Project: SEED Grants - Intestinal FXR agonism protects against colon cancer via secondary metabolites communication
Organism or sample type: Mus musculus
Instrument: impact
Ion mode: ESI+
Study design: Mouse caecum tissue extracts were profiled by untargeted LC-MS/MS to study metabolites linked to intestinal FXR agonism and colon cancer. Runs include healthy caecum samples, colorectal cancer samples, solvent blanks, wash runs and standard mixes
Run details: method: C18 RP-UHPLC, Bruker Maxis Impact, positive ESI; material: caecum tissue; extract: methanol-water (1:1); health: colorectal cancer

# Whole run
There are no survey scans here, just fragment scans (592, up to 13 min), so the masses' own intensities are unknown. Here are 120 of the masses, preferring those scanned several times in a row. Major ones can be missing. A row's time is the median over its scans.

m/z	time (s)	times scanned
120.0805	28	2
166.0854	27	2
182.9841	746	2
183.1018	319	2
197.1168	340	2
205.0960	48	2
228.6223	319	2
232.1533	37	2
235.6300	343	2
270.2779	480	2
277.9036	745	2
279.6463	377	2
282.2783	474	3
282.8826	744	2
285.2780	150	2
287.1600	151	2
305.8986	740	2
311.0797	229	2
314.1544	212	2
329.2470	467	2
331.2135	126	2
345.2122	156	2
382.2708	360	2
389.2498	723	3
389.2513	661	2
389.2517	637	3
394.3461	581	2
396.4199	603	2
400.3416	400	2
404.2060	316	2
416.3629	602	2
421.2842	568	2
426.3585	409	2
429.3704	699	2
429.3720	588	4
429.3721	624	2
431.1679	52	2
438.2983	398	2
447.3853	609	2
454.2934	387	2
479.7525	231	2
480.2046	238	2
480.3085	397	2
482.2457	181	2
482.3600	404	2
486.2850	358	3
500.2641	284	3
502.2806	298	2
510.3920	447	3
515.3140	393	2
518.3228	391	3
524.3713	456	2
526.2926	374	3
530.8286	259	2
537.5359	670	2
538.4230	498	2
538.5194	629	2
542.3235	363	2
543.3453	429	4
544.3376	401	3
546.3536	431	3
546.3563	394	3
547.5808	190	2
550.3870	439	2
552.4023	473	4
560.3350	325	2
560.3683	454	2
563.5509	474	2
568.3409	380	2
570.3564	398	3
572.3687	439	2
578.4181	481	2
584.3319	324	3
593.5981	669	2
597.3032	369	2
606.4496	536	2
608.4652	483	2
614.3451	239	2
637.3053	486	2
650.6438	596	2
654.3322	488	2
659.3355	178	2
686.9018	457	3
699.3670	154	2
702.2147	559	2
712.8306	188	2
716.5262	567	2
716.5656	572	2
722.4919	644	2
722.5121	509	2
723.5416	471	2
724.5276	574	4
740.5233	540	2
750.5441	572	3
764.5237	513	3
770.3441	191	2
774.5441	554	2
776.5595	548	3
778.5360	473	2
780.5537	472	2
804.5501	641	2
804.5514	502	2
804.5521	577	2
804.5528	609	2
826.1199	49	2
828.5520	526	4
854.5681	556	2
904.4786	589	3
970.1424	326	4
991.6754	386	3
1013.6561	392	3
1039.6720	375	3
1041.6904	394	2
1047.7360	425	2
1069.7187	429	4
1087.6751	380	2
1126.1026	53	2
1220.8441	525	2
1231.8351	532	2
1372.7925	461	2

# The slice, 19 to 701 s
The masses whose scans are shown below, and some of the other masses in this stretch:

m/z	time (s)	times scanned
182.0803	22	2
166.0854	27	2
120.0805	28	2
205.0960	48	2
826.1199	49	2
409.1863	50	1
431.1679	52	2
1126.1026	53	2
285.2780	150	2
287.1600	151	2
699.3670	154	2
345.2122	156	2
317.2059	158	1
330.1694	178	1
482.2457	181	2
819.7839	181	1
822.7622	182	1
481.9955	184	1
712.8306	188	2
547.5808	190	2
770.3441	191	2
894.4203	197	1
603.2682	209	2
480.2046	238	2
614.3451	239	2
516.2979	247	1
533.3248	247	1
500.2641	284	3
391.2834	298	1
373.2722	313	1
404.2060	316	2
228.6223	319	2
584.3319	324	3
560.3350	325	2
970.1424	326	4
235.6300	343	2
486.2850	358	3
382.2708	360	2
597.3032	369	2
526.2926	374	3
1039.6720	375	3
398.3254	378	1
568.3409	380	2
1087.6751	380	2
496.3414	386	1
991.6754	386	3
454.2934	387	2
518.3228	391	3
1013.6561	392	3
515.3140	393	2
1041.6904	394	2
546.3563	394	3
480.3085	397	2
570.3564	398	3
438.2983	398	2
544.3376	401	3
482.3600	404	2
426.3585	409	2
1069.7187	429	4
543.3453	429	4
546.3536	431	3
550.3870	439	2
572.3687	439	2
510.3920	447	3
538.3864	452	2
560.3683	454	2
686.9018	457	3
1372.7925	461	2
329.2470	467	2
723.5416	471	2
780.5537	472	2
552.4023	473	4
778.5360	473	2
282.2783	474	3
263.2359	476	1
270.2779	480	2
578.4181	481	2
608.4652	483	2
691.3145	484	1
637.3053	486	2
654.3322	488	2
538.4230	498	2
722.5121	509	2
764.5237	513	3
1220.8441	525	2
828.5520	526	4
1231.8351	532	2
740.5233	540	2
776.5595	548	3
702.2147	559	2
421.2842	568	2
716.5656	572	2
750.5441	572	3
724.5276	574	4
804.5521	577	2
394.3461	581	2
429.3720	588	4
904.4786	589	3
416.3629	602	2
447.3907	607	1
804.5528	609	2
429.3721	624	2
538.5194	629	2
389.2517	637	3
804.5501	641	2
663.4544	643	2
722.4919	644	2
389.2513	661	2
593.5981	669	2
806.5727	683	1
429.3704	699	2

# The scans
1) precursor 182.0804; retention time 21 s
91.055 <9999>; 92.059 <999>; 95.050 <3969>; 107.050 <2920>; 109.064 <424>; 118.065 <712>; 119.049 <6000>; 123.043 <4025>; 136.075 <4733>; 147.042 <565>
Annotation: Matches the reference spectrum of Tyrosine. Formula C9H11NO3, ion [M+H]+, structure NC(Cc1ccc(O)cc1)C(=O)O.
Peak formulas, by exact mass: 107.050: C7H7O+ hydroxybenzyl; 109.064: C7H9O+ (piece *Cc1ccc(O)cc1); 119.049: C8H7O+; 123.043: C7H7O2+; 136.075: C8H10NO+ tyrosine immonium

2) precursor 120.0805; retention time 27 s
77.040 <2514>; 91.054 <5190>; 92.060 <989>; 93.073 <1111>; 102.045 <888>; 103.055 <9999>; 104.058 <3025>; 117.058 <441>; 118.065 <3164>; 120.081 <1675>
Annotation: Ion formula C8H10N+; adduct and structure open. Confidence 1.00.
Peak formulas, by exact mass: 91.054: C7H7+; 103.055: C8H7+; 120.081: C8H10N+ (precursor)

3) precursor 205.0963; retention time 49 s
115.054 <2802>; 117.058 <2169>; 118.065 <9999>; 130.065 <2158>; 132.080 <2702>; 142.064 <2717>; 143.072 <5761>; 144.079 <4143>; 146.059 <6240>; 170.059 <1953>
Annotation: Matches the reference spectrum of Tryptophan. Formula C11H12N2O2, ion [M+H]+, structure NC(Cc1c[nH]c2ccccc12)C(=O)O.
Peak formulas, by exact mass: 115.054: C9H7+; 118.065: C8H8N+ (piece *c1c[nH]c2ccccc12); 130.065: C9H8N+ indolylmethyl (quinolinium); 132.080: C9H10N+ (piece *Cc1c[nH]c2ccccc12); 142.064: C10H8N+; 143.072: C10H9N+•; 146.059: C9H8NO+; 170.059: C11H8NO+

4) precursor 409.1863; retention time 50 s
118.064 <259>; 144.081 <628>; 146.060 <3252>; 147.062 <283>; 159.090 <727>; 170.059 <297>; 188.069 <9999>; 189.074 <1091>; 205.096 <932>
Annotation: Ion formula C22H25N4O4+; adduct and structure open. Confidence 0.99.
Peak formulas, by exact mass: 144.081: C10H10N+; 146.060: C9H8NO+; 159.090: C10H11N2+; 188.069: C11H10NO2+; 205.096: C11H13N2O2+

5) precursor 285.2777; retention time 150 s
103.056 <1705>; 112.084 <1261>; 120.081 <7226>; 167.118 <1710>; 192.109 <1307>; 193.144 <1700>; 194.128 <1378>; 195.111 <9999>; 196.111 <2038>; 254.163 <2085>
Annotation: No confident formula. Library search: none.

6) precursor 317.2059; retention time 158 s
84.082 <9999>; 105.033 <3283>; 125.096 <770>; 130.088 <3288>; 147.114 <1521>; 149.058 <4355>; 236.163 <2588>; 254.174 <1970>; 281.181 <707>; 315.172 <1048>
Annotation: Tentative composition C15H29N2O5+.

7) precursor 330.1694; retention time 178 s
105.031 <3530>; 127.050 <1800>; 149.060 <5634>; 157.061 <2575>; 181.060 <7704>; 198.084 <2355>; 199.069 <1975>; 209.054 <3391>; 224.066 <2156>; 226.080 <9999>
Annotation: Tentative composition C19H24NO4+. Much of the strong signal is not assigned to this ion.

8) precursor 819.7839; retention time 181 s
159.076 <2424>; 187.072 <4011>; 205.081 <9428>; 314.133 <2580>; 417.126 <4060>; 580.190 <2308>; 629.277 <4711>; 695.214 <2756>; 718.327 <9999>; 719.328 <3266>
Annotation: Low-mass fragments fit 159.076 C6H11N2O3+. No confident formula. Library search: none.

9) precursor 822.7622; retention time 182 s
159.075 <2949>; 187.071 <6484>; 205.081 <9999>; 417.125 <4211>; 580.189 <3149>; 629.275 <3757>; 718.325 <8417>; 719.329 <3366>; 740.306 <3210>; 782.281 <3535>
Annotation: Low-mass fragments fit 159.075 C6H11N2O3+. No confident formula. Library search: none.

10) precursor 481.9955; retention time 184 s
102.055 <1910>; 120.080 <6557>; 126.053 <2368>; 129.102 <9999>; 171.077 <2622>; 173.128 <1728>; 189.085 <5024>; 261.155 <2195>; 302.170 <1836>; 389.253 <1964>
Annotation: Low-mass fragments fit 129.102 C6H13N2O+, 120.080 C8H10N+, 102.055 C4H8NO2+. Possible markers: 120.080 (phenylalanine immonium). No confident formula. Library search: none.

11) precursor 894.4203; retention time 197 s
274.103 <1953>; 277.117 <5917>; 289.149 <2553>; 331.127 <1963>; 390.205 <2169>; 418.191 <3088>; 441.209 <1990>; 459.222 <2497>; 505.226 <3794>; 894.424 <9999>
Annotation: No confident formula. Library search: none.

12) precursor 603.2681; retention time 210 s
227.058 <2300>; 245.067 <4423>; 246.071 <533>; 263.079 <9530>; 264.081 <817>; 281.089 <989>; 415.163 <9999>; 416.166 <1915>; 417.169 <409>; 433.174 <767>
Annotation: Candidate ion formulas, none certain: C32H40N2NaO8+ 0.15. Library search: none.

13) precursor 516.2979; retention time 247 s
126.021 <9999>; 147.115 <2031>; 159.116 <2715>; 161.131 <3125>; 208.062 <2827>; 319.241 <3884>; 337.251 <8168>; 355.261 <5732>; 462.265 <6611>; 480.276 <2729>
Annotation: C26H46NO7S+; most likely C26H45NO7S as [M+H]+. No structure assigned. Confidence 0.98. Likely class: Steroids and steroid derivatives.
Peak formulas, by exact mass: 126.021: C2H8NO3S+; 159.116: C12H15+; 208.062: C7H14NO4S+; 319.241: C24H31+; 337.251: C24H33O+; 355.261: C24H35O2+; 462.265: C26H40NO4S+; 480.276: C26H42NO5S+

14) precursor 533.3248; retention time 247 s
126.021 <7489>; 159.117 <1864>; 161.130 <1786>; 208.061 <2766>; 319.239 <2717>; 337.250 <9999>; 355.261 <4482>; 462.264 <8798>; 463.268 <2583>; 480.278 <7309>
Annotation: Appears at about the same time as scan 13, and the two masses fit one molecule, C26H45NO7S, as [M+H]+ there and [M+NH4]+ here. Tentatively taurohyocholic acid, CC(CCC(=O)NCCS(=O)(=O)O)C1CCC2C3C(O)C(O)C4CC(O)CCC4(C)C3CCC12C (C26H45NO7S, [M+NH4]+). Confidence 0.66. Likely class: Steroids and steroid derivatives.
Candidates for C26H45NO7S [M+NH4]+, with the chance of each: 0.66 taurohyocholic acid, CC(CCC(=O)NCCS(=O)(=O)O)C1CCC2C3C(O)C(O)C4CC(O)CCC4(C)C3CCC12C; 0.05 CC(CCC(=O)NCCS(=O)(=O)O)C1CCC2C3(O)CCC4CC(O)CCC4(C)C3CC(O)C12C; 0.29 not listed
Peak formulas, by exact mass: 159.117: C12H15+; 208.061: C10H10NO4+; 319.239: C16H35N2O2S+; 355.261: C24H35O2+; 480.278: C26H42NO5S+

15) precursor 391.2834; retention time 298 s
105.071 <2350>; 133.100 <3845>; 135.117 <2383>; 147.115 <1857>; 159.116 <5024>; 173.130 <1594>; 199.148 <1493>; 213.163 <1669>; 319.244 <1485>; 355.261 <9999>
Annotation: Ion formula C24H39O4+; adduct and structure open. Confidence 1.00. Likely class: Steroids and steroid derivatives.
Peak formulas, by exact mass: 133.100: C10H13+; 135.117: C10H15+; 159.116: C12H15+; 199.148: C15H19+; 213.163: C16H21+; 355.261: C24H35O2+

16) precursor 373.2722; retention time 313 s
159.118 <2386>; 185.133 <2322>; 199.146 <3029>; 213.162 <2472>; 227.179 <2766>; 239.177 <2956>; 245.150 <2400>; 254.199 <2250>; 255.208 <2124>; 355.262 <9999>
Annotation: Ion formula C24H37O3+; adduct and structure open. Confidence 0.94. Likely class: Steroids and steroid derivatives.
Peak formulas, by exact mass: 185.133: C14H17+; 199.146: C15H19+; 213.162: C16H21+; 227.179: C17H23+; 239.177: C18H23+; 355.262: C24H35O2+

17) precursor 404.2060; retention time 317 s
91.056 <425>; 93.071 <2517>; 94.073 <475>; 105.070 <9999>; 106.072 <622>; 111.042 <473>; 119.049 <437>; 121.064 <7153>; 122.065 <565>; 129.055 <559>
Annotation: C22H30NO6+; most likely C22H26O6 as [M+NH4]+. No structure assigned. Confidence 0.94.
Candidates for C22H26O6 [M+NH4]+, with the chance of each: 0.47 Cc1ccc(C2OC3COC(c4ccc(C)cc4)OC3C(C(O)CO)O2)cc1; 0.09 Cc1ccc(C2OCC(C(O)C(O)C3COC(c4ccc(C)cc4)O3)O2)cc1; 0.04 Cc1ccccc1C1OC2COC(c3ccccc3C)OC2C(C(O)CO)O1; 0.03 Cc1ccc(C2OCC(C3OC(c4ccc(C)cc4)OC3C(O)CO)O2)cc1; 0.37 not listed
Peak formulas, by exact mass: 105.070: C8H9+; 119.049: C8H7O+; 121.064: C8H9O+; 129.055: C6H9O3+

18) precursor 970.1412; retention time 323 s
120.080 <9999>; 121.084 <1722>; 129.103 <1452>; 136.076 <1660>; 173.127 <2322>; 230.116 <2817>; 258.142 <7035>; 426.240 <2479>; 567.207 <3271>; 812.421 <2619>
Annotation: Low-mass fragments fit 136.076 C8H10NO+, 120.080 C8H10N+. Possible markers: 136.076 (tyrosine immonium), 120.080 (phenylalanine immonium). No confident formula. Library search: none.

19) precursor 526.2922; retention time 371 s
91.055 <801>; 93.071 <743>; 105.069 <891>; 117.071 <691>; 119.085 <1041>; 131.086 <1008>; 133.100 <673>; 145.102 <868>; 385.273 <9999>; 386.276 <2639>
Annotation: Fragments are those of a lysophosphatidylethanolamine. Mass fits LPE 22:6, C27H44NO7P, as [M+H]+.
Peak formulas, by exact mass: 105.069: C8H9+; 117.071: C9H9+; 119.085: C9H11+; 131.086: C10H11+; 133.100: C10H13+; 145.102: C11H13+; 385.273: C25H37O3+

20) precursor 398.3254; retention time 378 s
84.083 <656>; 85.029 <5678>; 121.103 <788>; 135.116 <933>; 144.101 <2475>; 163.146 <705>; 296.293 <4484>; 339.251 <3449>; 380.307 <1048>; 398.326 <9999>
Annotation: Level 3: CAR 16:1 | C23H43NO4 | [M+H]+.
Peak formulas, by exact mass: 135.116: C10H15+; 144.101: C7H14NO2+; 296.293: C19H38NO+; 339.251: C20H35O4+; 398.326: C23H44NO4+ (precursor)

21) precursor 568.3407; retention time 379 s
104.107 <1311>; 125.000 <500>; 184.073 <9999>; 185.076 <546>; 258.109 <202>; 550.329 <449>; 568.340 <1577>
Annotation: lysophosphatidylcholine; LPC 22:6; C30H50NO7P; [M+H]+. Double-bond position and branching are not determined.
Peak formulas, by exact mass: 104.107: C5H14NO+; 125.000: C2H6O4P+; 184.073: C5H15NO4P+; 550.329: C30H49NO6P+; 568.340: C30H51NO7P+ (precursor)

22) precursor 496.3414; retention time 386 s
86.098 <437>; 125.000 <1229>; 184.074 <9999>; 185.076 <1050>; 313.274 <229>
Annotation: Ion formula C24H51NO7P+; adduct and structure open. Confidence 0.99. Likely class: Glycerophospholipids.
Peak formulas, by exact mass: 125.000: C2H6O4P+; 184.074: C5H15NO4P+

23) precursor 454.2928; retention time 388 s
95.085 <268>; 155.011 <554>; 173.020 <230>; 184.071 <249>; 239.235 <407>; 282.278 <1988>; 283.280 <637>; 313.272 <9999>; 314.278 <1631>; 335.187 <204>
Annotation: Fragments are those of a lysophosphatidylethanolamine. Mass fits LPE 16:0, C21H44NO7P, as [M+H]+.
Peak formulas, by exact mass: 155.011: C3H8O5P+; 282.278: C18H36NO+; 313.272: C19H37O3+

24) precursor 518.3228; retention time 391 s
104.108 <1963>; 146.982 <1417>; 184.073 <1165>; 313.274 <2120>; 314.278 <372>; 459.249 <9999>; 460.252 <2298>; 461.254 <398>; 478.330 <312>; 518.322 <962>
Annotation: [M+Na]+ of C24H50NO7P. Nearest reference: LPC 16:0; the fit is partial. Belongs to lysophosphatidylcholine.
Peak formulas, by exact mass: 146.982: C2H5NaO4P+; 313.274: C19H37O3+; 459.249: C21H41NaO7P+

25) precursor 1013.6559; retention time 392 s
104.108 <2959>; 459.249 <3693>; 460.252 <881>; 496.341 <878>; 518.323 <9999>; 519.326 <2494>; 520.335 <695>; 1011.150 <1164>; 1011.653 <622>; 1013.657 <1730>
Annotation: Appears at about the same time as scan 24, and together they fit one molecule, C24H50NO7P, as [M+Na]+ there and [2M+Na]+ here. So this ion is probably C48H100N2NaO14P2+.
Peak formulas, by exact mass: 104.108: C5H14NO+

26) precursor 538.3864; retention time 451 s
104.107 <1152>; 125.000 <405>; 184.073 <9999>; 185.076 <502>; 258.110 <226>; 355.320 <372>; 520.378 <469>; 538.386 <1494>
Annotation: lysophosphatidylcholine; LPC 19:0; C27H56NO7P; [M+H]+.
Peak formulas, by exact mass: 104.107: C5H14NO+; 125.000: C2H6O4P+; 184.073: C5H15NO4P+; 520.378: C27H55NO6P+; 538.386: C27H57NO7P+ (precursor)

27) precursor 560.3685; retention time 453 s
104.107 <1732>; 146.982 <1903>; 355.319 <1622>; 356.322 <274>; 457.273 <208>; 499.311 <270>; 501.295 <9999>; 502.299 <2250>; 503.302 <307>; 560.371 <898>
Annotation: Elutes with scan 26, and the two masses fit one molecule, C27H56NO7P, as [M+H]+ there and [M+Na]+ here. A weak lead: LPC 19:0, C27H56NO7P, [M+Na]+. Confidence 0.56.
Peak formulas, by exact mass: 104.107: C5H14NO+; 146.982: C2H5NaO4P+; 355.319: C22H43O3+; 501.295: C24H47NaO7P+; 560.371: C27H56NNaO7P+ (precursor)

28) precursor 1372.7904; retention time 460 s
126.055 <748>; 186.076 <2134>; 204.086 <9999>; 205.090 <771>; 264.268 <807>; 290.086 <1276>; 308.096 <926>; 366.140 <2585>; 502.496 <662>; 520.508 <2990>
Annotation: [M+H]+ of C65H117N3O27; a weak lead is CCCCCCCCCCCCCC=CC(O)C(COC1OC(CO)C(OC2OC(CO)C(OC3OC(CO)C(O)C(O)C3NC(C)=O)C(OC3(C(=O)O)CC(O)C(NC(=O)CO)C(C(O)C(O)CO)O3)C2O)C(O)C1O)NC(=O)CCCCCCCCCCCCCCC or something close to it. Confidence 0.52. Likely class: Sphingolipids.
Candidates for C65H117N3O27 [M+H]+, with the chance of each: 0.38 CCCCCCCCCCCCCC=CC(O)C(COC1OC(CO)C(OC2OC(CO)C(OC3OC(CO)C(O)C(O)C3NC(C)=O)C(OC3(C(=O)O)CC(O)C(NC(=O)CO)C(C(O)C(O)CO)O3)C2O)C(O)C1O)NC(=O)CCCCCCCCCCCCCCC; 0.62 not listed
Peak formulas, by exact mass: 126.055: C6H8NO2+; 186.076: C8H12NO4+; 204.086: C8H14NO5+; 264.268: C18H34N+; 290.086: C11H16NO8+; 308.096: C11H18NO9+; 366.140: C14H24NO10+

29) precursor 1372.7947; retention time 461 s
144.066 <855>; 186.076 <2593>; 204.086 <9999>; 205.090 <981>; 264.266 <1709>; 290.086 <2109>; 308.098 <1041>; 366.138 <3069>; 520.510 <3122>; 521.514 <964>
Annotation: [M+H]+ of C65H117N3O27; a weak lead is CCCCCCCCCCCCCC=CC(O)C(COC1OC(CO)C(OC2OC(CO)C(OC3OC(CO)C(O)C(O)C3NC(C)=O)C(OC3(C(=O)O)CC(O)C(NC(=O)CO)C(C(O)C(O)CO)O3)C2O)C(O)C1O)NC(=O)CCCCCCCCCCCCCCC or something close to it. Confidence 0.52. Likely class: Sphingolipids.
Candidates for C65H117N3O27 [M+H]+, with the chance of each: 0.38 CCCCCCCCCCCCCC=CC(O)C(COC1OC(CO)C(OC2OC(CO)C(OC3OC(CO)C(O)C(O)C3NC(C)=O)C(OC3(C(=O)O)CC(O)C(NC(=O)CO)C(C(O)C(O)CO)O3)C2O)C(O)C1O)NC(=O)CCCCCCCCCCCCCCC; 0.62 not listed
Peak formulas, by exact mass: 186.076: C8H12NO4+; 204.086: C8H14NO5+; 290.086: C11H16NO8+; 308.098: C11H18NO9+; 366.138: C14H24NO10+

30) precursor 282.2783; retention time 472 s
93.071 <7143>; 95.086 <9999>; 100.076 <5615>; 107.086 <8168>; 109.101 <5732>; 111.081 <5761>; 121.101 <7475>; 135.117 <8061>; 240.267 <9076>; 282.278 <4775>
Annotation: Ion formula C18H36NO+; adduct and structure open. Confidence 1.00. Likely class: Fatty Acyls.
Peak formulas, by exact mass: 100.076: C5H10NO+; 107.086: C8H11+; 109.101: C8H13+; 111.081: C7H11O+; 121.101: C9H13+; 135.117: C10H15+; 240.267: C16H34N+; 282.278: C18H36NO+ (precursor)

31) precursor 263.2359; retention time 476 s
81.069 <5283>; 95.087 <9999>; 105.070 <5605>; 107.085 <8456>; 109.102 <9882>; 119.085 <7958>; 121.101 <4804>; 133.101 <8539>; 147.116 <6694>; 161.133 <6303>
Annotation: Ion formula C18H31O+; adduct and structure open. Confidence 1.00. Likely class: Fatty Acyls. May be an in-source fragment.
Peak formulas, by exact mass: 81.069: C6H9+; 105.070: C8H9+; 107.085: C8H11+; 109.102: C8H13+; 119.085: C9H11+; 121.101: C9H13+; 133.101: C10H13+; 147.116: C11H15+

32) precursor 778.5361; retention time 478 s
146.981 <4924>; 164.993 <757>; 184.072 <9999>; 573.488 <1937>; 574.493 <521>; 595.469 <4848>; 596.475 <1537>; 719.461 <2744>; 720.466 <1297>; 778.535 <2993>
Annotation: Tentative composition C42H78NNaO8P+. Confidence 0.87.
Peak formulas, by exact mass: 146.981: C2H5NaO4P+; 164.993: C2H7NaO5P+; 573.488: C37H65O4+; 719.461: C39H69NaO8P+; 778.535: C42H78NNaO8P+ (precursor)

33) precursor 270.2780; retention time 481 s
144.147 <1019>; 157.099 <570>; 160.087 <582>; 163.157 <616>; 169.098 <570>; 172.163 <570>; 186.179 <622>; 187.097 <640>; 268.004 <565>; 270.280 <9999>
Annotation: Tentative composition C17H36NO+. This scan alone may not settle the call.

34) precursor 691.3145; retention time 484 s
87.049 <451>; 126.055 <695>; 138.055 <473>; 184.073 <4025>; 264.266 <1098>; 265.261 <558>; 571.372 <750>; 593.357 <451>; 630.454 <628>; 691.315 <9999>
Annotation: Low-mass fragments fit 138.055 C7H8NO2+, 126.055 C6H8NO2+. No confident formula. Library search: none.

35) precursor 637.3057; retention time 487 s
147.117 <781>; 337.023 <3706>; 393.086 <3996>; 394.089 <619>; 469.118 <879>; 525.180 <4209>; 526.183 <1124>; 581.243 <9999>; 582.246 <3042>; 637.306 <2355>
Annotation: Tentative composition C33H51O8P2+. Confidence 0.58.
Candidates for C33H50O8P2 [M+H]+, with the chance of each: 0.47 CC(C)(C)c1ccc(OP2(=O)OCC3(CO2)COP(=O)(Oc2ccc(C(C)(C)C)cc2C(C)(C)C)OC3)c(C(C)(C)C)c1; 0.53 not listed
Peak formulas, by exact mass: 147.117: C11H15+; 393.086: C15H23O8P2+; 469.118: C21H27O8P2+; 525.180: C25H35O8P2+; 581.243: C29H43O8P2+; 637.306: C33H51O8P2+ (precursor)

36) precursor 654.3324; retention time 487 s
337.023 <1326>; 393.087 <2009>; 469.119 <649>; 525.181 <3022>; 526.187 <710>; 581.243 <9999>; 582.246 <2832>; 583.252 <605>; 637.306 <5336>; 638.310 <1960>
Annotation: Tentative composition C33H54NO8P2+. This spectrum alone may not be enough to confirm it. Confidence 0.65.
Peak formulas, by exact mass: 469.119: C21H27O8P2+; 525.181: C25H35O8P2+; 581.243: C29H43O8P2+; 637.306: C33H51O8P2+

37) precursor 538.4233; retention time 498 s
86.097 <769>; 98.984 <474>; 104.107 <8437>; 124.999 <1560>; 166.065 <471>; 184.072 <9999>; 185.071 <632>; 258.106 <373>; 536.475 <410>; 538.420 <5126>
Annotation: C28H61NO6P+; most likely C28H60NO6P as [M+H]+. No structure assigned. Confidence 0.83.
Peak formulas, by exact mass: 98.984: H4O4P+; 104.107: C5H14NO+; 124.999: C2H6O4P+; 184.072: C5H15NO4P+; 538.420: C28H61NO6P+ (precursor)

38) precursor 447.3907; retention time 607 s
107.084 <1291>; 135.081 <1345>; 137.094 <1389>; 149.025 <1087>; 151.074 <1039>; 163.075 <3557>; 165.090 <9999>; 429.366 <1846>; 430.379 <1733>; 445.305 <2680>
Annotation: Low-mass fragments fit 135.081 C9H11O+. Candidate ion formulas, none certain: C23H51N4O4+ 0.08. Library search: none.

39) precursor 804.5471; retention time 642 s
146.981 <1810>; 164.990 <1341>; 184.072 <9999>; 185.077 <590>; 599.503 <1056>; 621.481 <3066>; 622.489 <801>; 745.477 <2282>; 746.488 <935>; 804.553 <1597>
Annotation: Ion formula C44H80NNaO8P+; adduct and structure open. Confidence 0.98. Likely class: Glycerophospholipids.
Peak formulas, by exact mass: 146.981: C2H5NaO4P+; 599.503: C39H67O4+; 622.489: C35H70NNaO4P+; 745.477: C41H71NaO8P+; 804.553: C44H80NNaO8P+ (precursor)

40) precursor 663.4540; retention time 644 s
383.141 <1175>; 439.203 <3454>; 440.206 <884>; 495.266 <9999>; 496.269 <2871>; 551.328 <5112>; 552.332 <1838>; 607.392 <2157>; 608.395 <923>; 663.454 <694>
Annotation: Putatively Tris(2,4-di-tert-butylphenyl)phosphate (C42H63O4P, [M+H]+): CC(C)(C)c1cc(C(C)(C)C)ccc1OP(=O)(Oc1ccc(C(C)(C)C)cc1C(C)(C)C)Oc1ccc(C(C)(C)C)cc1C(C)(C)C. Class: Organic phosphoric acids and derivatives.
Peak formulas, by exact mass: 383.141: C22H24O4P+; 439.203: C26H32O4P+; 495.266: C30H40O4P+; 551.328: C34H48O4P+; 607.392: C38H56O4P+; 663.454: C42H64O4P+ (precursor)

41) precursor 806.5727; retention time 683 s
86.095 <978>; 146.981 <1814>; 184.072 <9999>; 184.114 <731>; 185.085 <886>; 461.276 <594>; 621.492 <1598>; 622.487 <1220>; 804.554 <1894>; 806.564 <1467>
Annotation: Tentative composition C46H81NO8P+. This scan alone may not settle the call. Confidence 0.63.
Peak formulas, by exact mass: 184.072: C5H15NO4P+; 806.564: C46H81NO8P+ (precursor)

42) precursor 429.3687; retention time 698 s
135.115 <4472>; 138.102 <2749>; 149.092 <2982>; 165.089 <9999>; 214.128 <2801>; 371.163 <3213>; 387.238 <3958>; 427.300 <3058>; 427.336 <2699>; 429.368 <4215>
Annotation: Low-mass fragments fit 149.092 C5H13N2O3+, 138.102 C7H12N3+. No confident formula. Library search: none.

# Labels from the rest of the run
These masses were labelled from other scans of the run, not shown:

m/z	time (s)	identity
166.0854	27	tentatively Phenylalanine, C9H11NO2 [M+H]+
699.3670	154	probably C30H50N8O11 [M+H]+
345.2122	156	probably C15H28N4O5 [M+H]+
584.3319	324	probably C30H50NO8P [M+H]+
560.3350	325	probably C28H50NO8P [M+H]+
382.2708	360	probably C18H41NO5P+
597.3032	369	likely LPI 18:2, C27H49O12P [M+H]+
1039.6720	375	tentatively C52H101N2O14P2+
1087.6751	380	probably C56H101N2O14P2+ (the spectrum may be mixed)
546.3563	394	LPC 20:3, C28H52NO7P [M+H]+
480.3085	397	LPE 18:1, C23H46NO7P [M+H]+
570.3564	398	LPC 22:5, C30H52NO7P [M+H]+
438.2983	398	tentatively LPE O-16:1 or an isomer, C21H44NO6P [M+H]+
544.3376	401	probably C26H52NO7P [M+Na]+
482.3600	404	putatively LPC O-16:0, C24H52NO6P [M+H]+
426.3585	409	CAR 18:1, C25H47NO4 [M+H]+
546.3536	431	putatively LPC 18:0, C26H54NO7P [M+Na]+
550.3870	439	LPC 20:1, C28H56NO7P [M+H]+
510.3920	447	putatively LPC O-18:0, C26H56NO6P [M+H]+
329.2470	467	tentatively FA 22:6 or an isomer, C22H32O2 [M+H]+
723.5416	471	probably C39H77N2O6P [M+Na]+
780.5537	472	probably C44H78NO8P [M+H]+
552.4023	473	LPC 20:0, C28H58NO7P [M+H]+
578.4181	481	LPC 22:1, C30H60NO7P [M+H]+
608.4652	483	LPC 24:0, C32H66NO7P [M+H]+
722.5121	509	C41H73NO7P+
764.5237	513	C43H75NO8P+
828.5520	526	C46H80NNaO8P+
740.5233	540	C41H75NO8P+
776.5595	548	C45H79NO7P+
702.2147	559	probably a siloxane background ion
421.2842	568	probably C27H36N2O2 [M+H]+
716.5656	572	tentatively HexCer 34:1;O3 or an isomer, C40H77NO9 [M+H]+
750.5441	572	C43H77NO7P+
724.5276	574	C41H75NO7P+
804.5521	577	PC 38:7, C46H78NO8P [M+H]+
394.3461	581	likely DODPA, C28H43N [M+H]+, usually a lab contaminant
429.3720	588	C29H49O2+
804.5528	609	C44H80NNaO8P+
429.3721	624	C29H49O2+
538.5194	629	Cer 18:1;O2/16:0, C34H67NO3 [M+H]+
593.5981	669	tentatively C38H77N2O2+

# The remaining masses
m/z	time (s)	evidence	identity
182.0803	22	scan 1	putatively Tyrosine, C9H11NO3 [M+H]+
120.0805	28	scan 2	C8H10N+
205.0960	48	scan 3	putatively Tryptophan, C11H12N2O2 [M+H]+
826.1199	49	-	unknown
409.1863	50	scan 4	C22H25N4O4+
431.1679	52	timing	probably [2M+Na]+ of the molecule that gives 205.0960 (putatively Tryptophan)
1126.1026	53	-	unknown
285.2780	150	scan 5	unknown
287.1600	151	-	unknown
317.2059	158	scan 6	tentatively C15H29N2O5+
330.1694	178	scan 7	tentatively C19H24NO4+ (the spectrum may be mixed)
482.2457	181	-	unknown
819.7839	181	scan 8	unknown
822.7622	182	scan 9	unknown
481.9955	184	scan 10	unknown
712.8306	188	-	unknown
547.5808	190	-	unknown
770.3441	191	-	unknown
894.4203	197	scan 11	unknown
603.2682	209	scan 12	unknown
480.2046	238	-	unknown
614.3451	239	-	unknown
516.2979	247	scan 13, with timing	probably [M+H]+ of the molecule that gives 533.3248 (tentatively taurohyocholic acid)
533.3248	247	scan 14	tentatively taurohyocholic acid, C26H45NO7S [M+NH4]+
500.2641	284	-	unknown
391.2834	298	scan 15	C24H39O4+
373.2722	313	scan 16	C24H37O3+
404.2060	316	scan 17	probably C22H26O6 [M+NH4]+
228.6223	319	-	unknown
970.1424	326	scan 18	unknown
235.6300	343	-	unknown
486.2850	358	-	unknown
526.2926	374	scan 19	LPE 22:6, C27H44NO7P [M+H]+
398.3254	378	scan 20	CAR 16:1, C23H43NO4 [M+H]+
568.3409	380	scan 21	LPC 22:6, C30H50NO7P [M+H]+
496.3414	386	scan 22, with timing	probably [M+H]+ of the molecule that gives 518.3228 (tentatively LPC 16:0 or an isomer)
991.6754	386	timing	probably [2M+H]+ of the molecule that gives 518.3228 (tentatively LPC 16:0 or an isomer)
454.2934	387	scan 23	LPE 16:0, C21H44NO7P [M+H]+
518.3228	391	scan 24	tentatively LPC 16:0 or an isomer, C24H50NO7P [M+Na]+
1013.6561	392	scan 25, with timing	probably [2M+Na]+ of the molecule that gives 518.3228 (tentatively LPC 16:0 or an isomer)
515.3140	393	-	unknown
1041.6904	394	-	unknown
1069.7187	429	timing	probably [2M+Na]+ of the molecule that gives 546.3536 (putatively LPC 18:0)
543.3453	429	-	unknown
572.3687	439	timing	probably [M+Na]+ of the molecule that gives 550.3870 (LPC 20:1)
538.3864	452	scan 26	LPC 19:0, C27H56NO7P [M+H]+
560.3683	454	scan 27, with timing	probably [M+Na]+ of the molecule that gives 538.3864 (LPC 19:0)
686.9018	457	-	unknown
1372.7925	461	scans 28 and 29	tentatively CCCCCCCCCCCCCC=CC(O)C(COC1OC(CO)C(OC2OC(CO)C(OC3OC(CO)C(O)C(O)C3NC(C)=O)C(OC3(C(=O)O)CC(O)C(NC(=O)CO)C(C(O)C(O)CO)O3)C2O)C(O)C1O)NC(=O)CCCCCCCCCCCCCCC or an isomer, C65H117N3O27 [M+H]+
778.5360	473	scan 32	tentatively C42H78NNaO8P+
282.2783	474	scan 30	C18H36NO+
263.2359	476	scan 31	C18H31O+
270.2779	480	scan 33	tentatively C17H36NO+
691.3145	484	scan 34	unknown
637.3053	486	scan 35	tentatively C33H51O8P2+
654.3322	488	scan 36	tentatively C33H54NO8P2+
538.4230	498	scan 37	probably C28H60NO6P [M+H]+
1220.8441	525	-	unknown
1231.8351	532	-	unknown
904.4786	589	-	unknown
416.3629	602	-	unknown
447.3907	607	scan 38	unknown
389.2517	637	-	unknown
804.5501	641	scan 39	C44H80NNaO8P+
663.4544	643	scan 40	putatively Tris(2,4-di-tert-butylphenyl)phosphate, C42H63O4P [M+H]+, usually a lab contaminant
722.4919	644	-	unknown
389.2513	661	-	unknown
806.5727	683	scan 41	tentatively C46H81NO8P+
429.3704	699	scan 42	unknown

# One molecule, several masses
- At 48 s, 2 masses probably come from one molecule, putatively Tryptophan (C11H12N2O2): 205.0960 [M+H]+ and 431.1679 [2M+Na]+.
- At 247 s, 2 masses probably come from one molecule, tentatively taurohyocholic acid (C26H45NO7S): 533.3248 [M+NH4]+ and 516.2979 [M+H]+.
- At 391 s, 4 masses probably come from one molecule, tentatively LPC 16:0 or an isomer (C24H50NO7P): 518.3228 [M+Na]+, 496.3414 [M+H]+, 991.6754 [2M+H]+ and 1013.6561 [2M+Na]+.
- At 431 s, 2 masses probably come from one molecule, putatively LPC 18:0 (C26H54NO7P): 546.3536 [M+Na]+ and 1069.7187 [2M+Na]+.
- At 439 s, 2 masses probably come from one molecule, LPC 20:1 (C28H56NO7P): 550.3870 [M+H]+ and 572.3687 [M+Na]+.
- At 452 s, 2 masses probably come from one molecule, LPC 19:0 (C27H56NO7P): 538.3864 [M+H]+ and 560.3683 [M+Na]+.